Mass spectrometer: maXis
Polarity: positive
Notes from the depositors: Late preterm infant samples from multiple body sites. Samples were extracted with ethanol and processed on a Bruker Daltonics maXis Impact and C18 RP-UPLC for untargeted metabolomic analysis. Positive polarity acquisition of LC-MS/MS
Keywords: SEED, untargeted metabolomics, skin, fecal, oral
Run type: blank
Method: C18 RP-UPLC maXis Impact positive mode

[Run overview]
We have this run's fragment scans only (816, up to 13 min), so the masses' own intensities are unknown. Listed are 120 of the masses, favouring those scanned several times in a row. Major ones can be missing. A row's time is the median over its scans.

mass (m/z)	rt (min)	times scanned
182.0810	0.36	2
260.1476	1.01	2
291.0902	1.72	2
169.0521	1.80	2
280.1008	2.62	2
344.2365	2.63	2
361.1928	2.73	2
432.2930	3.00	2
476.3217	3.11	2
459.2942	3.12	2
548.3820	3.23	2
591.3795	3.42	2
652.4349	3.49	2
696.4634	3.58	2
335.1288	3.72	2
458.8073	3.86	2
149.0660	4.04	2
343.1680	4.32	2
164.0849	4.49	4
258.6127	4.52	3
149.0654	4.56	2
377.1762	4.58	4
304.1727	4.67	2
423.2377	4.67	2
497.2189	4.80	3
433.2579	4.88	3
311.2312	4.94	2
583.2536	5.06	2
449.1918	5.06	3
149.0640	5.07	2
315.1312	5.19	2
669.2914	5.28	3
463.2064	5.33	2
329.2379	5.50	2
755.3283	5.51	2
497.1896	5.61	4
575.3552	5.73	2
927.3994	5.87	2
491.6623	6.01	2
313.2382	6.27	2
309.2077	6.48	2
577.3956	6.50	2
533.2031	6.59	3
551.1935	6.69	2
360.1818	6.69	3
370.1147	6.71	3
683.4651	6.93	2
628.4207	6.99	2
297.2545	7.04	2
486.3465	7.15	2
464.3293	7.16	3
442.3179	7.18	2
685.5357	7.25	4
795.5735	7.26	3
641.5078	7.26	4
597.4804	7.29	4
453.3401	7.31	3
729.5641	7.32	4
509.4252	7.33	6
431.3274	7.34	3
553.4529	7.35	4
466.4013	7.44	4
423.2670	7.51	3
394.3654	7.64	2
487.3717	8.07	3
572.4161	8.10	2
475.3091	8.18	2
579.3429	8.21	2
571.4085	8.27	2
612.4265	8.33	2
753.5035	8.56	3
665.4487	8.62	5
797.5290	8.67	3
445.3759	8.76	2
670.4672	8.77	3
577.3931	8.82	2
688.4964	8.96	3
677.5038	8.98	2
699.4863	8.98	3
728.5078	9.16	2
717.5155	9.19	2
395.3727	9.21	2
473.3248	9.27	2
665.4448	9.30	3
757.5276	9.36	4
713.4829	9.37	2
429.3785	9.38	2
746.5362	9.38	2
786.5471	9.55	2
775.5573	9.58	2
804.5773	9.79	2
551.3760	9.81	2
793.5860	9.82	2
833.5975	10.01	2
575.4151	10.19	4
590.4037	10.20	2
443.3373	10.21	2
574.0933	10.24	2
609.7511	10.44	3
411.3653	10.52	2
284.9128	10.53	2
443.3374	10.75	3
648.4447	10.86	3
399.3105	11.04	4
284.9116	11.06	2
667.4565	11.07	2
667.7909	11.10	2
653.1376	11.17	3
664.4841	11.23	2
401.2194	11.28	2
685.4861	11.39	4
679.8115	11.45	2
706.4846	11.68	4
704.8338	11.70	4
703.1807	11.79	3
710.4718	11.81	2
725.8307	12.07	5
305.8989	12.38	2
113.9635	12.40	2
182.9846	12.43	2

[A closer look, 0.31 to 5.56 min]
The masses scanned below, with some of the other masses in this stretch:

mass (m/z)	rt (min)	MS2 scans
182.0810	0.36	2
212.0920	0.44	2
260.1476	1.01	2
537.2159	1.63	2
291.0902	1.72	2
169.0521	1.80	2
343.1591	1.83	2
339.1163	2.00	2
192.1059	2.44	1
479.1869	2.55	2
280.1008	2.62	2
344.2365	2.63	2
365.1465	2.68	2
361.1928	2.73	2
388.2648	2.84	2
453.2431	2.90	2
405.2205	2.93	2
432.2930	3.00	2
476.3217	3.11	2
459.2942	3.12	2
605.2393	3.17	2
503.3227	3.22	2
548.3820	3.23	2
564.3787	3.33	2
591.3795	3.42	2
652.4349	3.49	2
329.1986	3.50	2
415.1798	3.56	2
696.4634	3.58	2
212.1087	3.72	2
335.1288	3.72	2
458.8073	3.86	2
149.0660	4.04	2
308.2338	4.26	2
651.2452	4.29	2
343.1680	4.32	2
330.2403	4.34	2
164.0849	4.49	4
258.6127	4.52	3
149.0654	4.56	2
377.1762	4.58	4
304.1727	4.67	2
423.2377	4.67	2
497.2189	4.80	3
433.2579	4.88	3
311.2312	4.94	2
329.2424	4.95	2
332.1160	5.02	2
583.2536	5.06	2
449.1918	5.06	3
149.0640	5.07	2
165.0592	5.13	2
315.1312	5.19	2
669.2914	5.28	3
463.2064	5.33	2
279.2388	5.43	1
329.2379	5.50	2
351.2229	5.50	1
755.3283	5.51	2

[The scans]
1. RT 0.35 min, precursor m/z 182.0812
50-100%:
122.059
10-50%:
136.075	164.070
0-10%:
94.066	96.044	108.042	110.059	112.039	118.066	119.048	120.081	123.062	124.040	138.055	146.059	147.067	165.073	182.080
Composition C9H12NO3+; not identified further. (p = 1.00).
Peak assignments: 96.044: C5H6NO+ (C4H6O2 lost); 110.059: C6H8NO+ (C3H4O2 lost); 112.039: C5H6NO2+ (C4H6O lost); 119.048: C8H7O+ (CH5NO2 lost); 122.059: C7H8NO+ (C2H4O2 lost); 124.040: C6H6NO2+ (C3H6O lost); 136.075: C8H10NO+ (CH2O2 lost); 138.055: C7H8NO2+ (C2H4O lost); 146.059: C9H8NO+ (2 H2O lost); 164.070: C9H10NO2+ (H2O lost); 182.080: C9H12NO3+ (precursor)

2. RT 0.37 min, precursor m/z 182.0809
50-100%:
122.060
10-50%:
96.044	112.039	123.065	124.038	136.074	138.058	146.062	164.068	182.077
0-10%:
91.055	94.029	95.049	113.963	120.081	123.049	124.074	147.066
Composition C9H12NO3+; not identified further. (p = 1.00).
Peak assignments: 91.055: C7H7+ (C2H5NO3 lost); 94.029: C5H4NO+ (C4H8O2 lost); 95.049: C6H7O+ (C3H5NO2 lost); 96.044: C5H6NO+ (C4H6O2 lost); 112.039: C5H6NO2+ (C4H6O lost); 120.081: C8H10N+ (CH2O3 lost); 122.060: C7H8NO+ (C2H4O2 lost); 124.038: C6H6NO2+ (C3H6O lost); 146.062: C9H8NO+ (2 H2O lost)

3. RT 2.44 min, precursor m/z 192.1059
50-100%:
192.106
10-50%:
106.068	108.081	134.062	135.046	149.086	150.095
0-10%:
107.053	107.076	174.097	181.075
Formula only (level 4): C8H17NO2S, [M+H]+.
Peak assignments: 106.068: C4H12NS+ (C4H6O2 lost); 107.053: C4H11OS+ (C4H7NO lost); 108.081: C7H10N+; 134.062: C5H12NOS+ (C3H6O lost); 135.046: C5H11O2S+ (C3H7N lost); 150.095: C6H16NOS+ (C2H2O lost); 174.097: C8H16NOS+ (H2O lost); 192.106: C8H18NO2S+ (precursor)

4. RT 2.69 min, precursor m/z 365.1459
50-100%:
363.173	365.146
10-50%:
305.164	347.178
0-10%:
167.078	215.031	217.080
Ion formula probably C19H22N2NaO4+. Another ion of the same compound would help confirm this. Much of the strong signal is not assigned to this ion.

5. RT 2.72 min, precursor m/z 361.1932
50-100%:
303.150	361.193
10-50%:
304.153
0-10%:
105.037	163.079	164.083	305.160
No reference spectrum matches. Formula candidates: C20H29N2O2S+, score 0.08.

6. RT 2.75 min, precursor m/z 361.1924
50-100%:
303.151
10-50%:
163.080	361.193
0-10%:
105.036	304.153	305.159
Ion formula probably C19H26N3O4+. What was isolated is the M+1 isotope of that ion. (p = 0.53)

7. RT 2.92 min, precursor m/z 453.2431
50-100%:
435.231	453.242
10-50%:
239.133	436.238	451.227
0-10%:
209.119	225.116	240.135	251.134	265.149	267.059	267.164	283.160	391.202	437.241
Ion formula probably C19H37N2O10+. Another ion of the same compound would help confirm this. (p = 0.51).
Peak assignments: 435.231: C19H35N2O9+ (H2O lost); 453.242: C19H37N2O10+ (precursor)

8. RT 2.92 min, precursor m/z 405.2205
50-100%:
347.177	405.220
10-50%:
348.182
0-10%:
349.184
Ion formula probably C18H33N2O8+. This scan alone may not settle the call. Much of the strong signal is not assigned to this ion.

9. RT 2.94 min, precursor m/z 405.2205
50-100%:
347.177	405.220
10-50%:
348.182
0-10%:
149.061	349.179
Ion formula probably C18H33N2O8+. This scan alone may not settle the call. Much of the strong signal is not assigned to this ion.

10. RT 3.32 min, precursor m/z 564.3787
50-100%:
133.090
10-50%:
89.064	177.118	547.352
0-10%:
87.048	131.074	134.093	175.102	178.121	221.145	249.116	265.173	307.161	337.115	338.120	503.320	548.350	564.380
Ion formula probably C28H54NO10+. This spectrum alone may not be enough to confirm it. (p = 0.59).
Peak assignments: 337.115: C13H21O10+; 547.352: C28H51O10+ (NH3 lost); 548.350: C27H50NO10+ (CH4 lost); 564.380: C28H54NO10+ (precursor)

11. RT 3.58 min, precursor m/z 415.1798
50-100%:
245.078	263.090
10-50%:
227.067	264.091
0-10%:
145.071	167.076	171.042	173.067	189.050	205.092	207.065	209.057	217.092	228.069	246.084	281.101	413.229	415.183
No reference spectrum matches. Formula candidates: C21H27N4O3S+, score 0.09.

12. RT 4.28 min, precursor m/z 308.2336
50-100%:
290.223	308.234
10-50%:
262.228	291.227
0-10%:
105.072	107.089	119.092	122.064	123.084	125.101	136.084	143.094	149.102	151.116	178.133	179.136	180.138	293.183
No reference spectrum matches. Formula candidates: C17H30N3O2+, score 0.42. Losses from the precursor: H2O to 290.223, CH2O2 to 262.228.

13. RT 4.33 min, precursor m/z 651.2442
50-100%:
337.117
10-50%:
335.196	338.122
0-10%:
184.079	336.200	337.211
Ion formula probably C34H36N4NaO8+. (p = 0.64)

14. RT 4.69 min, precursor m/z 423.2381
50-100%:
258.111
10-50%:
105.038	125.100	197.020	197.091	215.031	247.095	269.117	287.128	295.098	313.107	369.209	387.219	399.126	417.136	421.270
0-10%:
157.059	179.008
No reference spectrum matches. No confident formula. Losses from the precursor: 2 H2O to 387.219, 3 H2O to 369.209.

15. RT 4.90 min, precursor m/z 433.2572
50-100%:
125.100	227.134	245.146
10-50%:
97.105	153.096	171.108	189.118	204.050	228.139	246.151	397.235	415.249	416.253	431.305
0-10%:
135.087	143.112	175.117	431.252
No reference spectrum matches. No confident formula. Losses from the precursor: H2O to 415.249, 2 H2O to 397.235.

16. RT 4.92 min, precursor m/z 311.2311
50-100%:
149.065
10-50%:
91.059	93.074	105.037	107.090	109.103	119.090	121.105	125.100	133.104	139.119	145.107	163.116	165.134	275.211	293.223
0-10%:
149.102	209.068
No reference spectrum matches. No confident formula. Losses from the precursor: H2O to 293.223, 2 H2O to 275.211. Small ions: 109.103 C8H13+.

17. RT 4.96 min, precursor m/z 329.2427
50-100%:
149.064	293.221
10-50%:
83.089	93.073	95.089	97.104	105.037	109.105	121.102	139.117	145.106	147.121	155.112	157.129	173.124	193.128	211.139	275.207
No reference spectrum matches. No confident formula. Losses from the precursor: 2 H2O to 293.221. Small ions: 121.102 C9H13+.

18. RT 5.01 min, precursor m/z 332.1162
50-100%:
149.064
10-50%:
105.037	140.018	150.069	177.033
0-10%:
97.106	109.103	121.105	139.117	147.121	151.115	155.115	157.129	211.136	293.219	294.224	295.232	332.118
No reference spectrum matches. Formula candidates: C14H22NO6S+, score 0.33.

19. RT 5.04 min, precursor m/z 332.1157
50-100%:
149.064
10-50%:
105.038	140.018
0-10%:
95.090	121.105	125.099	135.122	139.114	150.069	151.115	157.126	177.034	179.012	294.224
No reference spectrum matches. Formula candidates: C14H22NO6S+, score 0.21.

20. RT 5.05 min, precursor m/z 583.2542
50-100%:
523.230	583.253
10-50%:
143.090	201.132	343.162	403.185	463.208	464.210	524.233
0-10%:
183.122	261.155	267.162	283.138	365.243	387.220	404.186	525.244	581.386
Ion formula probably C33H35N4O6+. This scan alone may not settle the call. (p = 0.78).
Chance of each structure for C33H34N4O6 [M+H]+: C=CC1=C(C)C(=O)NC1=Cc1[nH]c(Cc2[nH]c3c(c2CCC(=O)O)C(C)C2=C(C=C)C(=O)NC2=C3)c(CCC(=O)O)c1C, p=5%; C=Cc1c(C=C2NC(=O)C(CCC(=O)O)=C2C)[nH]c(C=c2[nH]c(=CC3=NC(=O)C(CCC(=O)O)=C3C)c(C)c2C=C)c1C, p=5%; C=CC1=C(C)C(=Cc2[nH]c(C=C3NC(=O)C(CCC(=O)O)=C3C)c(C)c2C=C)N=C1C=C1NC(=O)C(CCC(=O)O)=C1C, p=3%; not listed, p=87%
Peak assignments: 261.155: C10H21N4O4+; 283.138: C12H19N4O4+; 343.162: C14H23N4O6+; 523.230: C31H31N4O4+ (C2H4O2 lost); 583.253: C33H35N4O6+ (precursor)

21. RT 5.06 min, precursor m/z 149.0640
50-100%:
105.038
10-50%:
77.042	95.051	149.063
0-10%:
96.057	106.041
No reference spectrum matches. Formula candidates: C6H13O2S+, score 0.11.

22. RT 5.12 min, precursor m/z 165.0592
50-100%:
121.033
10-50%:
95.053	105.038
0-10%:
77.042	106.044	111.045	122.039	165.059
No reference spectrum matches. Formula candidates: C6H13O3S+, score 0.31. Losses from the precursor: C2H4O2 to 105.038.

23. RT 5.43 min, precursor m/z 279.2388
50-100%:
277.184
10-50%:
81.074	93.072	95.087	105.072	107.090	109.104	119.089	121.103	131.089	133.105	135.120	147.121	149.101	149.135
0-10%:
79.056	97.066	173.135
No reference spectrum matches. No confident formula. Small ions: 79.056 C6H7+.

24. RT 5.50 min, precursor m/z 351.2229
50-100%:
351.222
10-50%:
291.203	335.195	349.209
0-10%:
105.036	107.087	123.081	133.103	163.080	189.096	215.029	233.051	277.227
Ion formula probably C17H32N2NaO4+. Another ion of the same compound would help confirm this.

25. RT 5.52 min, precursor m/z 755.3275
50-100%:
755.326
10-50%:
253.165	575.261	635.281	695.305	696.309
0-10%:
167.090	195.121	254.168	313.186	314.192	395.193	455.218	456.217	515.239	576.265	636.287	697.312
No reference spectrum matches. No confident formula. Losses from the precursor: C2H4O2 to 695.305, C6H12O6 to 575.261.

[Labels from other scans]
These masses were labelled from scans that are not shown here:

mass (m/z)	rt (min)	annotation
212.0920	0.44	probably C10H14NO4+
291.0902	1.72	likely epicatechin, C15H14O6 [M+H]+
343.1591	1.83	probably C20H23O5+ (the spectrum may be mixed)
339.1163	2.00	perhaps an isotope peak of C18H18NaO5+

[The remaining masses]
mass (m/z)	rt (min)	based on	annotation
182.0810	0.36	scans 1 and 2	C9H12NO3+
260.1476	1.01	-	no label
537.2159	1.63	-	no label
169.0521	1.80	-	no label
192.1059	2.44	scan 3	probably C8H17NO2S [M+H]+
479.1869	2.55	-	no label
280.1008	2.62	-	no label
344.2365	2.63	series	probably a PEG-type polymer or detergent, one of a series with steps of C2H4O
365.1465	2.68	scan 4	tentatively C19H22N2NaO4+ (the spectrum may be mixed)
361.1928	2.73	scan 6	perhaps an isotope peak of C19H26N3O4+
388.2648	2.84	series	probably a PEG-type polymer or detergent, one of a series with steps of C2H4O
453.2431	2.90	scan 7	tentatively C19H37N2O10+
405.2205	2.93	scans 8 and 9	tentatively C18H33N2O8+ (the spectrum may be mixed)
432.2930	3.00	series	probably a PEG-type polymer or detergent, one of a series with steps of C2H4O
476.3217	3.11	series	probably a PEG-type polymer or detergent, one of a series with steps of C2H4O
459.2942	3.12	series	probably a PEG-type polymer or detergent, one of a series with steps of C2H4O
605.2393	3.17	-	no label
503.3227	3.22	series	probably a PEG-type polymer or detergent, one of a series with steps of C2H4O
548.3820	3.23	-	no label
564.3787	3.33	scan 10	tentatively C28H54NO10+, in a PEG-type series, so probably a contaminant
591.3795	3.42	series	probably a PEG-type polymer or detergent, one of a series with steps of C2H4O
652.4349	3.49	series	probably a PEG-type polymer or detergent, one of a series with steps of C2H4O
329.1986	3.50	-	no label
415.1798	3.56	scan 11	no label
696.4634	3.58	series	probably a PEG-type polymer or detergent, one of a series with steps of C2H4O
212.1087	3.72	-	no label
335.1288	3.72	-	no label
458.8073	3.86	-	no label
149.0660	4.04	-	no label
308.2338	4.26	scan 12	no label
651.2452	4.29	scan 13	tentatively C34H36N4NaO8+
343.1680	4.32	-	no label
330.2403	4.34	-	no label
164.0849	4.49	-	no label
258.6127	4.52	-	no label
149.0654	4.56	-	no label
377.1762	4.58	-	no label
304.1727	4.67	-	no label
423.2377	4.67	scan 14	no label
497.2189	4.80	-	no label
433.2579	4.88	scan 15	no label
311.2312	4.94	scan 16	no label
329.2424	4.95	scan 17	no label
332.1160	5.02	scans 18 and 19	no label
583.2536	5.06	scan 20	tentatively C33H35N4O6+
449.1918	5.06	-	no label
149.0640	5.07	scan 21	no label
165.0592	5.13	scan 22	no label
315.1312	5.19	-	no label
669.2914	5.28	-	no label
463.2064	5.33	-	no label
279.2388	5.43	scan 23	no label
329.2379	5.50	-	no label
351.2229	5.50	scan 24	tentatively C17H32N2NaO4+
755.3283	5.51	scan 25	no label